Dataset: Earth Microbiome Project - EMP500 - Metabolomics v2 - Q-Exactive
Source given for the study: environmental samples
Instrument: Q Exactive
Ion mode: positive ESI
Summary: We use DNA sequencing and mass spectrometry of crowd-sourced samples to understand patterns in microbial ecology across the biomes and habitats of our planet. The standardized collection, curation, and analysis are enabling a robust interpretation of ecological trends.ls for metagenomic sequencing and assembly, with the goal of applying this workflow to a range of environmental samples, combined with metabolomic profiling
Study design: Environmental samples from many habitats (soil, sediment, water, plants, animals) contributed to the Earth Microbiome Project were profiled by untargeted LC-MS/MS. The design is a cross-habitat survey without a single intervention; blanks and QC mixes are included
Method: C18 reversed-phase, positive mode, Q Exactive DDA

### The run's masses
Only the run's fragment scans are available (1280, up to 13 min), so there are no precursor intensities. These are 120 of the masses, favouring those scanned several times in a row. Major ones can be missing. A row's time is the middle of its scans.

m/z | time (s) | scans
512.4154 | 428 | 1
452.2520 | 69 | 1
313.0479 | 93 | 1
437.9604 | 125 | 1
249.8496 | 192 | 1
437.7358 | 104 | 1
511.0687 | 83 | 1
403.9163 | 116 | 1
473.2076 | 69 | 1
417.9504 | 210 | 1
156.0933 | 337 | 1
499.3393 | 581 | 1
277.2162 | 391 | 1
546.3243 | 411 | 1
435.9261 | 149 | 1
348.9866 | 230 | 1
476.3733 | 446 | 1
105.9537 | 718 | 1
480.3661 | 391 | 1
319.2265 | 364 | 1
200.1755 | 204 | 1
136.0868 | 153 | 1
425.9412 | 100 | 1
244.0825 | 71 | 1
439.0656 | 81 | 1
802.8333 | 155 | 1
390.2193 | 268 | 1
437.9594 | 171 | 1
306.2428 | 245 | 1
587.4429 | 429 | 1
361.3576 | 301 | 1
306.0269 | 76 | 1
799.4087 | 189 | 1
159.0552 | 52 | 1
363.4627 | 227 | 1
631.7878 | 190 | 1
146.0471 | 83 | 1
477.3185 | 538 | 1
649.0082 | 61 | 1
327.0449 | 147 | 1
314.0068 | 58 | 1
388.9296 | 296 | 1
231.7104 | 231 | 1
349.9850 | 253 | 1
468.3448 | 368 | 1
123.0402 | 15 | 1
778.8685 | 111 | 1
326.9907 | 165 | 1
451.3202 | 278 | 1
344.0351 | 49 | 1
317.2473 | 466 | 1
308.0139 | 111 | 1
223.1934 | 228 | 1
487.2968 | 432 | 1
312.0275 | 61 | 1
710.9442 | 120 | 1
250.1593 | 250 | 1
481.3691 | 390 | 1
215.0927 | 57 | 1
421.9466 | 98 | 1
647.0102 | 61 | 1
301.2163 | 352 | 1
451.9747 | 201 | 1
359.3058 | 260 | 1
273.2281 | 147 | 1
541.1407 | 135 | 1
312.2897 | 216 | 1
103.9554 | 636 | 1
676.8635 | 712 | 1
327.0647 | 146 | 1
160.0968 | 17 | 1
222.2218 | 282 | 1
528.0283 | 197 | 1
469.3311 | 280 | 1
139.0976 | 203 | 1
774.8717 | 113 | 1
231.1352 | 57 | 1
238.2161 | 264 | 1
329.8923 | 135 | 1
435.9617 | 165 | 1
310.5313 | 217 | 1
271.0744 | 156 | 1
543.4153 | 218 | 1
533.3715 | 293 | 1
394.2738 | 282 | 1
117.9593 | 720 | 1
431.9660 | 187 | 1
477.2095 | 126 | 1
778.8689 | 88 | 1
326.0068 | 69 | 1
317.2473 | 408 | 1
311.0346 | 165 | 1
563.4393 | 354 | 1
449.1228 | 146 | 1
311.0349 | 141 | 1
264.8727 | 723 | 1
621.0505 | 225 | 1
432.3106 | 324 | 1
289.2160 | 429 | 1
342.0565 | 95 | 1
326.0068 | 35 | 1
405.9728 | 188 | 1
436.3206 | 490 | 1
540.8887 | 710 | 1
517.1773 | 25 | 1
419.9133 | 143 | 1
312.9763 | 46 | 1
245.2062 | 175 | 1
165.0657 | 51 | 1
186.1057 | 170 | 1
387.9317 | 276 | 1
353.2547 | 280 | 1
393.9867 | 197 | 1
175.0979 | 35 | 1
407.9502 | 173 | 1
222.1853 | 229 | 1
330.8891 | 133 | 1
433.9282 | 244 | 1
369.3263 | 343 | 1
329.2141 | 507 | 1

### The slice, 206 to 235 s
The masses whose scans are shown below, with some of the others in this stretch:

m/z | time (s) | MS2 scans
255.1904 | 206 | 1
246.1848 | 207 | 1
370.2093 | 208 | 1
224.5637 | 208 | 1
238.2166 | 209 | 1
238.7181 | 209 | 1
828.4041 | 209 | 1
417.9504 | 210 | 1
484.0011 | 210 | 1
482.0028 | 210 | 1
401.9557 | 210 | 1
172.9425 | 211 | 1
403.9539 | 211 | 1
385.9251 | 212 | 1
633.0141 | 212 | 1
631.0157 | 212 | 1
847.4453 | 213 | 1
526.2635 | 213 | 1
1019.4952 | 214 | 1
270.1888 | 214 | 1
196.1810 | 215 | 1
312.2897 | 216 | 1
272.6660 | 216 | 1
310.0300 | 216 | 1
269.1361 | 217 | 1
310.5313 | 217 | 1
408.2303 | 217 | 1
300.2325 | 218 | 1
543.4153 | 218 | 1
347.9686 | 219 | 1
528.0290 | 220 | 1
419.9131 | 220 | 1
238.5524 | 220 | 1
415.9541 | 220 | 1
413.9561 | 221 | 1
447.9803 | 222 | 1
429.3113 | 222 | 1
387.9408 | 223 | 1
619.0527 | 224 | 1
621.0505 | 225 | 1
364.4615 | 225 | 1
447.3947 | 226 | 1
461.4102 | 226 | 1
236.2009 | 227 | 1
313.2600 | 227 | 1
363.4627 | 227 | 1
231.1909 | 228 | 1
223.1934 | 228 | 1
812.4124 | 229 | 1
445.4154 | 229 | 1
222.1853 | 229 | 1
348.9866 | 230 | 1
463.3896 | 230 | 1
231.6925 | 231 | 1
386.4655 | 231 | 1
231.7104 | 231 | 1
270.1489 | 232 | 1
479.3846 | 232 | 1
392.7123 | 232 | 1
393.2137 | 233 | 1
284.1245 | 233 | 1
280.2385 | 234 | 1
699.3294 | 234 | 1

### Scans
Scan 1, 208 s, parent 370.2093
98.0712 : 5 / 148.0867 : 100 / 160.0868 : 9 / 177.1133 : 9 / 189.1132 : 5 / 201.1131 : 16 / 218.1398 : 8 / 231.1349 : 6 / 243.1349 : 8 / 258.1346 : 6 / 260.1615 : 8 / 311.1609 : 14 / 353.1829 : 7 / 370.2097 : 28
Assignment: Likely formula C17H23N9O ([M+H]+, ion C17H24N9O+). Confidence 0.81. Likely class: Carboxylic acids and derivatives.
Fragment ions:
  m/z 370.2097 C17H24N9O+ precursor
  m/z 353.1829 C17H21N8O+ loss of NH3
  m/z 311.1609 C16H19N6O+ loss of CH5N3
  m/z 260.1615 C12H18N7+
  m/z 258.1346 C13H16N5O+
  m/z 243.1349 C12H15N6+
  m/z 231.1349 C11H15N6+
  m/z 218.1398 C11H16N5+
  m/z 201.1131 C11H13N4+
  m/z 189.1132 C10H13N4+
  m/z 160.0868 C9H10N3+
  m/z 148.0867 C8H10N3+
  m/z 98.0712 C4H8N3+

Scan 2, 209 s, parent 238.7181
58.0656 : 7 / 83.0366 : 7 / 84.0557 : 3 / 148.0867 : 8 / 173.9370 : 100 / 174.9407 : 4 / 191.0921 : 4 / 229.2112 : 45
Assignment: Unknown.

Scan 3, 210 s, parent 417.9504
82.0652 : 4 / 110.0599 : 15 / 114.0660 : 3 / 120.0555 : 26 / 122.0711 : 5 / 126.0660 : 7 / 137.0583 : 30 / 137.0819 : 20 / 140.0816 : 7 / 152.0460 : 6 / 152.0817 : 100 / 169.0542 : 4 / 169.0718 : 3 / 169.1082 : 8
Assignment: Likely formula C12H13Br2N5O2 ([M+H]+, ion C12H14Br2N5O2+). Confidence 0.99.
Fragment ions:
  m/z 169.1082 C7H13N4O+
  m/z 152.0817 C7H10N3O+
  m/z 152.0460 C6H6N3O2+
  m/z 140.0816 C6H10N3O+
  m/z 137.0819 C6H9N4+
  m/z 137.0583 C6H7N3O+•
  m/z 126.0660 C5H8N3O+
  m/z 122.0711 C6H8N3+
  m/z 120.0555 C6H6N3+
  m/z 110.0599 C6H8NO+

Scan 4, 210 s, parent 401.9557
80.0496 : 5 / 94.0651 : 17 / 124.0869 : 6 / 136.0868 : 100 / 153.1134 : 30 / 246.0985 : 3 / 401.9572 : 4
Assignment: Likely formula C12H13Br2N5O ([M+H]+, ion C12H14Br2N5O+). Confidence 0.98.
Fragment ions:
  m/z 401.9572 C12H14Br2N5O+ precursor
  m/z 153.1134 C7H13N4+
  m/z 136.0868 C7H10N3+
  m/z 124.0869 C6H10N3+
  m/z 94.0651 C6H8N+
  m/z 80.0496 C5H6N+
Candidates for C12H13Br2N5O [M+H]+, with the chance of each:
  0.34 Cn1c(C=CCNC(=O)c2cc(Br)c(Br)[nH]2)cnc1N
  0.03 Nc1nc(C=CCCNC(=O)c2cc(Br)c(Br)[nH]2)c[nH]1 (in silico)
  0.03 CNc1ncc(C=CCNC(=O)c2cc(Br)c(Br)[nH]2)[nH]1
  0.60 other

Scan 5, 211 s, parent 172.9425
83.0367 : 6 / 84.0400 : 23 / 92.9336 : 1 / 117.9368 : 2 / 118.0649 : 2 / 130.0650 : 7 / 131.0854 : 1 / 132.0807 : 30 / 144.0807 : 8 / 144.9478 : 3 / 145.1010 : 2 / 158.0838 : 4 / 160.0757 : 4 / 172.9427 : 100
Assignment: Mass differences fit CO to 144.9478.

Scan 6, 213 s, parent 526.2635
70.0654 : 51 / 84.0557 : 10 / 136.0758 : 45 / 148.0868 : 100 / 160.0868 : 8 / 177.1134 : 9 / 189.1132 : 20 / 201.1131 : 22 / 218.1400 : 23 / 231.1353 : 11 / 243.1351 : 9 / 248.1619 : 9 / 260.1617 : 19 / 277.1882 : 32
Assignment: Low-mass fragments fit 160.0868 C9H10N3+, 148.0868 C8H10N3+, 136.0758 C8H10NO+, 84.0557 C3H6N3+, 70.0654 C4H8N+.

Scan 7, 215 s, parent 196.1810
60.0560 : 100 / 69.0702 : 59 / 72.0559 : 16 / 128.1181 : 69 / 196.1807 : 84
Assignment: Likely formula C11H21N3 ([M+H]+, ion C11H22N3+). Confidence 0.96. Likely class: Organonitrogen compounds.
Fragment ions:
  m/z 196.1807 C11H22N3+ precursor
  m/z 128.1181 C6H14N3+ loss of C5H8
  m/z 69.0702 C5H9+
Candidates for C11H21N3 [M+H]+, with the chance of each:
  0.21 Pterogynidine, CC(C)=CCNC(=N)NCC=C(C)C
  0.12 pterogynine, CC(C)=CCN(CC=C(C)C)C(=N)N
  0.67 other

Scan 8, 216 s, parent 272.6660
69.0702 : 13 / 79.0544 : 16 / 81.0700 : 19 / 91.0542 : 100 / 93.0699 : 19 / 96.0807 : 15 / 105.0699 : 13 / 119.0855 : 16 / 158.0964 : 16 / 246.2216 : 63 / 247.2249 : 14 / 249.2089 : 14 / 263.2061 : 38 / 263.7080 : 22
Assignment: Low-mass fragments fit 69.0702 C5H9+.

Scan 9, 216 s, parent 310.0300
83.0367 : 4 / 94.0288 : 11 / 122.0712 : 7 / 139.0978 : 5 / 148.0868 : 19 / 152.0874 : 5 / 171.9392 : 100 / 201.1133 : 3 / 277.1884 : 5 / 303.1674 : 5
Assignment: Likely formula C11H12BrN5O ([M+H]+, ion C11H13BrN5O+). Confidence 0.93.
Fragment ions:
  m/z 171.9392 C5H3BrNO+
  m/z 148.0868 C8H10N3+
  m/z 139.0978 C6H11N4+
  m/z 122.0712 C6H8N3+
  m/z 94.0288 C5H4NO+
Candidates for C11H12BrN5O [M+H]+, with the chance of each:
  0.16 Nc1ncc(CC=CNC(=O)c2cc(Br)c[nH]2)[nH]1
  0.08 N=c1[nH]cc(C=CCNC(=O)c2ccc(Br)[nH]2)[nH]1
  0.05 NC1=NCC(=CC2CN=C(c3cc(Br)c[nH]3)O2)N1
  0.71 other

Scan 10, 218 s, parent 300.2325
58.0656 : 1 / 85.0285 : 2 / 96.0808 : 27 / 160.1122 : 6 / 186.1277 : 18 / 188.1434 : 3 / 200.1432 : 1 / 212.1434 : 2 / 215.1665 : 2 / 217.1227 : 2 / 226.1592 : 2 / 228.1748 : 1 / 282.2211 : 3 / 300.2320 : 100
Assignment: Composition C20H30NO+; not identified further. Confidence 0.98.
Fragment ions:
  m/z 300.2320 C20H30NO+ precursor
  m/z 282.2211 C20H28N+ loss of H2O
  m/z 228.1748 C16H22N+ loss of C4H8O
  m/z 226.1592 C16H20N+ loss of C4H10O
  m/z 212.1434 C15H18N+ loss of C5H12O
  m/z 200.1432 C14H18N+
  m/z 188.1434 C13H18N+
  m/z 186.1277 C13H16N+
  m/z 160.1122 C11H14N+
  m/z 96.0808 C6H10N+
  m/z 58.0656 C3H8N+

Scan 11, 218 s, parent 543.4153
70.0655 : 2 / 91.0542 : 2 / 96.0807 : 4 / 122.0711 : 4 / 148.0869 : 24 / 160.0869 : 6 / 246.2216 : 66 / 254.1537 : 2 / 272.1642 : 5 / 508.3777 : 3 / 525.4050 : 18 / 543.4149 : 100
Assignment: Composition C33H55N2O4+; not identified further. Confidence 0.99.
Fragment ions:
  m/z 543.4149 C33H55N2O4+ precursor
  m/z 525.4050 C33H53N2O3+ loss of H2O
  m/z 508.3777 C33H50NO3+ loss of H2O + NH3
  m/z 272.1642 C17H22NO2+
  m/z 246.2216 C17H28N+
  m/z 96.0807 C6H10N+

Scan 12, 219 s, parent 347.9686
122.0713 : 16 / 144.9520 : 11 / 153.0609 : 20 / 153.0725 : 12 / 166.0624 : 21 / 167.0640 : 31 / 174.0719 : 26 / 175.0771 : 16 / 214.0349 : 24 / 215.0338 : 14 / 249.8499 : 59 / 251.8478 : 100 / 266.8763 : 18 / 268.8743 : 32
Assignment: Low-mass fragments fit 122.0713 C6H8N3+.

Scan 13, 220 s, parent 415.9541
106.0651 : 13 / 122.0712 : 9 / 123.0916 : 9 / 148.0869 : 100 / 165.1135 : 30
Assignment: Low-mass fragments fit 165.1135 C8H13N4+, 148.0869 C8H10N3+, 123.0916 C7H11N2+, 122.0712 C6H8N3+, 106.0651 C7H8N+.

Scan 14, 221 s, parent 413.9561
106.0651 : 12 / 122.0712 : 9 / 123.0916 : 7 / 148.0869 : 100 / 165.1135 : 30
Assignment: Likely formula C13H13Br2N5O ([M+H]+, ion C13H14Br2N5O+). Confidence 0.96. Likely class: Carboxylic acids and derivatives.
Fragment ions:
  m/z 165.1135 C8H13N4+
  m/z 148.0869 C8H10N3+
  m/z 123.0916 C7H11N2+
  m/z 122.0712 C6H8N3+
  m/z 106.0651 C7H8N+
Candidates for C13H13Br2N5O [M+H]+, with the chance of each:
  0.08 Nc1ncc2c(n1)CCC(NC(=O)c1cc(Br)c(Br)[nH]1)C2
  0.08 Nc1ncc(C=CC=CCNC(=O)c2cc(Br)c(Br)[nH]2)[nH]1 (in silico)
  0.04 C=Cc1nc(N)[nH]c1C=CCNC(=O)c1cc(Br)c(Br)[nH]1 (in silico)
  0.80 other

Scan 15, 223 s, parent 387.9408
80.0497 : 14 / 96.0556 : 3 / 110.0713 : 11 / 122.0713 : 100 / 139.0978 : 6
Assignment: [M+H]+ of Oroidin - CASMI2016 Category 1 - Challenge 7 (C11H11Br2N5O); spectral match. Nc1nc(C=CCNC(=O)c2cc(Br)c(Br)[nH]2)c[nH]1. Compound class: Organic acids and derivatives / Carboxylic acids and derivatives.
Fragment ions:
  m/z 139.0978 C6H11N4+ (*NCC=Cc1c[nH]c(N)n1)
  m/z 122.0713 C6H8N3+ (*CC=Cc1c[nH]c(N)n1)
  m/z 110.0713 C5H8N3+ (*C=Cc1c[nH]c(N)n1)
  m/z 96.0556 C4H6N3+
  m/z 80.0497 C5H6N+

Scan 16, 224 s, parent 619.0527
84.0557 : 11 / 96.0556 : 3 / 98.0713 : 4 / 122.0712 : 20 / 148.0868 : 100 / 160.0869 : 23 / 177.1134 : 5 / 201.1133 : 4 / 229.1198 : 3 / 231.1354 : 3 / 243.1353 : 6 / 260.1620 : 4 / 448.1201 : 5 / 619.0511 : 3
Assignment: Likely formula C22H24Br2N10O2 ([M+H]+, ion C22H25Br2N10O2+). Confidence 0.99.
Fragment ions:
  m/z 619.0511 C22H25Br2N10O2+ precursor
  m/z 448.1201 C17H23BrN9O+
  m/z 243.1353 C12H15N6+
  m/z 201.1133 C11H13N4+
  m/z 160.0869 C9H10N3+
  m/z 148.0868 C8H10N3+
  m/z 122.0712 C6H8N3+
  m/z 84.0557 C3H6N3+
Candidates for C22H24Br2N10O2 [M+H]+, with the chance of each:
  0.39 Sceptrin, N=c1[nH]cc(C2C(CNC(=O)c3cc(Br)c[nH]3)C(CNC(=O)c3cc(Br)c[nH]3)C2c2c[nH]c(=N)[nH]2)[nH]1
  0.28 Ageliferin, Nc1nc(C2c3[nH]c(N)nc3CC(CNC(=O)c3cc(Br)c[nH]3)C2CNC(=O)c2cc(Br)c[nH]2)c[nH]1
  0.09 Nc1ncc(C(CCNC(=O)c2cc(Br)c[nH]2)c2[nH]c(N)nc2C=CCNC(=O)c2cc(Br)c[nH]2)[nH]1
  0.24 other

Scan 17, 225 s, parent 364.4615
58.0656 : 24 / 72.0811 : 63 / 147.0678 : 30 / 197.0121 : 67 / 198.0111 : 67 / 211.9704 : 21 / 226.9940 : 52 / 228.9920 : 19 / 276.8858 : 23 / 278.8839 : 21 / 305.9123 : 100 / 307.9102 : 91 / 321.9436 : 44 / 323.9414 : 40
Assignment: Low-mass fragments fit 72.0811 C4H10N+, 58.0656 C3H8N+.

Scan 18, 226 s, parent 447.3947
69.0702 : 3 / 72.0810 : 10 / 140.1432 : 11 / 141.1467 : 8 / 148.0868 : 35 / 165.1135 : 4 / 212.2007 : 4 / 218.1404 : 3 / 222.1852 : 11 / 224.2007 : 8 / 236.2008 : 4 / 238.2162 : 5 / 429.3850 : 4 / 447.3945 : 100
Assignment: Mass differences fit H2O to 429.3850. Low-mass fragments fit 165.1135 C8H13N4+, 148.0868 C8H10N3+, 140.1432 C9H18N+, 72.0810 C4H10N+, 69.0702 C5H9+.

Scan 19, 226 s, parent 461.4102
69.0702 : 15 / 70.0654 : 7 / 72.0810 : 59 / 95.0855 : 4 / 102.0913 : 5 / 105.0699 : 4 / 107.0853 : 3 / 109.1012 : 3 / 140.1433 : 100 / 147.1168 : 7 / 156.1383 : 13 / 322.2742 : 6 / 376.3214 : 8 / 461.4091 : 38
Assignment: Likely formula C29H52N2O2 ([M+H]+, ion C29H53N2O2+). Confidence 0.71.
Fragment ions:
  m/z 461.4091 C29H53N2O2+ precursor
  m/z 376.3214 C24H42NO2+ loss of C5H11N
  m/z 322.2742 C20H36NO2+
  m/z 156.1383 C9H18NO+
  m/z 147.1168 C11H15+
  m/z 140.1433 C9H18N+
  m/z 105.0699 C8H9+
  m/z 102.0913 C5H12NO+
  m/z 72.0810 C4H10N+
  m/z 70.0654 C4H8N+
  m/z 69.0702 C5H9+

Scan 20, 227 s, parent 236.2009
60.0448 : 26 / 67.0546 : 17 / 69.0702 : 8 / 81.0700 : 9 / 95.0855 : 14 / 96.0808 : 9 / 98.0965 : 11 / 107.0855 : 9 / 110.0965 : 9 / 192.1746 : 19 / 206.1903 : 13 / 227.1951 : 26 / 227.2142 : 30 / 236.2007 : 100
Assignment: Composition C15H26NO+; not identified further. Confidence 0.96.
Fragment ions:
  m/z 236.2007 C15H26NO+ precursor
  m/z 206.1903 C14H24N+ loss of CH2O
  m/z 192.1746 C13H22N+ loss of C2H4O
  m/z 110.0965 C7H12N+
  m/z 107.0855 C8H11+
  m/z 98.0965 C6H12N+
  m/z 96.0808 C6H10N+
  m/z 95.0855 C7H11+
  m/z 81.0700 C6H9+
  m/z 69.0702 C5H9+
  m/z 67.0546 C5H7+
  m/z 60.0448 C2H6NO+

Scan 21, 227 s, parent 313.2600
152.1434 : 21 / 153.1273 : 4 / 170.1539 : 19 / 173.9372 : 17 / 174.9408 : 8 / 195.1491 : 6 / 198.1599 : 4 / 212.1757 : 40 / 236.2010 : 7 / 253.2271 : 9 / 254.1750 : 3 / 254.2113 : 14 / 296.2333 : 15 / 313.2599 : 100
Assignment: Likely formula C16H32N4O2 ([M+H]+, ion C16H33N4O2+). Confidence 0.93.
Fragment ions:
  m/z 313.2599 C16H33N4O2+ precursor
  m/z 296.2333 C16H30N3O2+ loss of NH3
  m/z 254.2113 C15H28NO2+ loss of CH5N3
  m/z 253.2271 C15H29N2O+ loss of CH4N2O
  m/z 236.2010 C15H26NO+ loss of CH7N3O
  m/z 212.1757 C11H22N3O+
  m/z 198.1599 C10H20N3O+
  m/z 195.1491 C11H19N2O+
  m/z 170.1539 C10H20NO+
  m/z 153.1273 C10H17O+
  m/z 152.1434 C10H18N+

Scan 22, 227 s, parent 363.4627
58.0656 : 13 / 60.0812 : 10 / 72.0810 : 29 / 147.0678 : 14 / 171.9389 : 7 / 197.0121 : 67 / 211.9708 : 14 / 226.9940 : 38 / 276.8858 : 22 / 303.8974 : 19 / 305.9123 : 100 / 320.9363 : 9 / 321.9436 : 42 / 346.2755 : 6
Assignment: Low-mass fragments fit 72.0810 C4H10N+, 60.0812 C3H10N+, 58.0656 C3H8N+.

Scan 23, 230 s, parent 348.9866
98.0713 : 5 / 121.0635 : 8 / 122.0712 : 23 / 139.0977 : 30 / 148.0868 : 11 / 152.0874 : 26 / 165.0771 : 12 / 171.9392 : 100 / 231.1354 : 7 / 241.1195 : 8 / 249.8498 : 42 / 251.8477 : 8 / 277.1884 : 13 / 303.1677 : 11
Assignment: Low-mass fragments fit 148.0868 C8H10N3+, 139.0977 C6H11N4+, 122.0712 C6H8N3+, 98.0713 C4H8N3+.

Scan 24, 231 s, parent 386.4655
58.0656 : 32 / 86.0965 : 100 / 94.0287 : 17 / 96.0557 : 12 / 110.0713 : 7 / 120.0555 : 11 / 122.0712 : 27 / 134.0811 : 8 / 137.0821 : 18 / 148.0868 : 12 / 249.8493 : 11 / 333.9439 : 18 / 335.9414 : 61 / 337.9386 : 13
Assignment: Low-mass fragments fit 148.0868 C8H10N3+, 137.0821 C6H9N4+, 134.0811 C5H12NO3+, 122.0712 C6H8N3+, 120.0555 C6H6N3+, 110.0713 C5H8N3+, 96.0557 C4H6N3+, 94.0287 C5H4NO+, 86.0965 C5H12N+, 58.0656 C3H8N+.

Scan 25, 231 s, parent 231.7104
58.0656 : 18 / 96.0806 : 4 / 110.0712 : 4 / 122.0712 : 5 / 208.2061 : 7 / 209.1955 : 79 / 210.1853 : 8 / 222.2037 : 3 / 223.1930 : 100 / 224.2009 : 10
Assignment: No annotation.

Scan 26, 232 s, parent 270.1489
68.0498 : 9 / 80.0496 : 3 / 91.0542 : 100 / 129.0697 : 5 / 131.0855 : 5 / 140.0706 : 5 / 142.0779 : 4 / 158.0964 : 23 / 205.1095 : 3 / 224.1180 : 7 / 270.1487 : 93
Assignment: Composition C17H20NO2+; not identified further. Confidence 0.96.
Fragment ions:
  m/z 270.1487 C17H20NO2+ precursor
  m/z 158.0964 C11H12N+
  m/z 140.0706 C7H10NO2+
  m/z 131.0855 C10H11+
  m/z 129.0697 C10H9+
  m/z 91.0542 C7H7+
  m/z 68.0498 C4H6N+

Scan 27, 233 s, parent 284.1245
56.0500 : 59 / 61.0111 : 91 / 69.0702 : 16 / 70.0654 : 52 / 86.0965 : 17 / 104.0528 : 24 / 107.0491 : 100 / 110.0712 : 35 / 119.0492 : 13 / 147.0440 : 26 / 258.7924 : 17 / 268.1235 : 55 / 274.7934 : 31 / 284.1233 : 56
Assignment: Low-mass fragments fit 110.0712 C5H8N3+, 107.0491 C7H7O+, 86.0965 C5H12N+, 70.0654 C4H8N+, 69.0702 C5H9+, 56.0500 C3H6N+.

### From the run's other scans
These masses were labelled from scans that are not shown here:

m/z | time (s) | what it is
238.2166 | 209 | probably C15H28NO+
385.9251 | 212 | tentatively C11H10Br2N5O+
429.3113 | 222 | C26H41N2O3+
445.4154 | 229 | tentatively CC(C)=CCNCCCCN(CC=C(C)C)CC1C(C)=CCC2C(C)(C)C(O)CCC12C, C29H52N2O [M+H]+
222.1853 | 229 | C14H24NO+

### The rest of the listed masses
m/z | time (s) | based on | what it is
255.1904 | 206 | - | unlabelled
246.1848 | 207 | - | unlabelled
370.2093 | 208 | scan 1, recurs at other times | probably C17H23N9O [M+H]+ (perhaps background, or a peak's tail)
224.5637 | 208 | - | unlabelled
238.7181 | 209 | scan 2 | unlabelled
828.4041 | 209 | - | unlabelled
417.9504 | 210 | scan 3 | probably C12H13Br2N5O2 [M+H]+
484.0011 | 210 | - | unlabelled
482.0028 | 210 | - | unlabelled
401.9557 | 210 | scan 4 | probably C12H13Br2N5O [M+H]+
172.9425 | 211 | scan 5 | unlabelled
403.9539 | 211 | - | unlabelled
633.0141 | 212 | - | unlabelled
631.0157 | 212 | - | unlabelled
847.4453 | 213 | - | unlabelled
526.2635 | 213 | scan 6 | unlabelled
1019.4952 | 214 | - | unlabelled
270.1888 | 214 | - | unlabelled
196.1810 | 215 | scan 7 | probably C11H21N3 [M+H]+
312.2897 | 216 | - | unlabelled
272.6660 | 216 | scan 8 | unlabelled
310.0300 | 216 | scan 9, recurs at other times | probably C11H12BrN5O [M+H]+ (perhaps background, or a peak's tail)
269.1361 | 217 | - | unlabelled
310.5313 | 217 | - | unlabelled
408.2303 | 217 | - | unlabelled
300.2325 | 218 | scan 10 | C20H30NO+
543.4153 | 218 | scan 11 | C33H55N2O4+
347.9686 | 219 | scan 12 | unlabelled
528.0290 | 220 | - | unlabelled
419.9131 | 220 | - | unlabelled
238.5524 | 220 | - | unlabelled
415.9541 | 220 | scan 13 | unlabelled
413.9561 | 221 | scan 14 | probably C13H13Br2N5O [M+H]+
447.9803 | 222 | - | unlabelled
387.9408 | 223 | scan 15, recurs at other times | putatively Oroidin - CASMI2016 Category 1 - Challenge 7, C11H11Br2N5O [M+H]+ (perhaps background, or a peak's tail)
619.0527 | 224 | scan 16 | probably C22H24Br2N10O2 [M+H]+
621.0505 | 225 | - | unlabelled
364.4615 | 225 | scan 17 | unlabelled
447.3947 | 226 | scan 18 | unlabelled
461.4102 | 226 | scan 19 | probably C29H52N2O2 [M+H]+
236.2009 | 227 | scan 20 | C15H26NO+
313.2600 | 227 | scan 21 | probably C16H32N4O2 [M+H]+
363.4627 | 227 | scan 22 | unlabelled
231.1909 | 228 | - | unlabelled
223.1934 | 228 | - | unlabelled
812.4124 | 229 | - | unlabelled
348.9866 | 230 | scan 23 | unlabelled
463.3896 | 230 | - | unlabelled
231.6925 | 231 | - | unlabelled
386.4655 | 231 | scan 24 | unlabelled
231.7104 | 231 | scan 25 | unlabelled
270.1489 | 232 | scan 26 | C17H20NO2+
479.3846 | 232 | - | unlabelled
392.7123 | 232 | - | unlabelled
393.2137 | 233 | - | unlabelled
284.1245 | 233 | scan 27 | unlabelled
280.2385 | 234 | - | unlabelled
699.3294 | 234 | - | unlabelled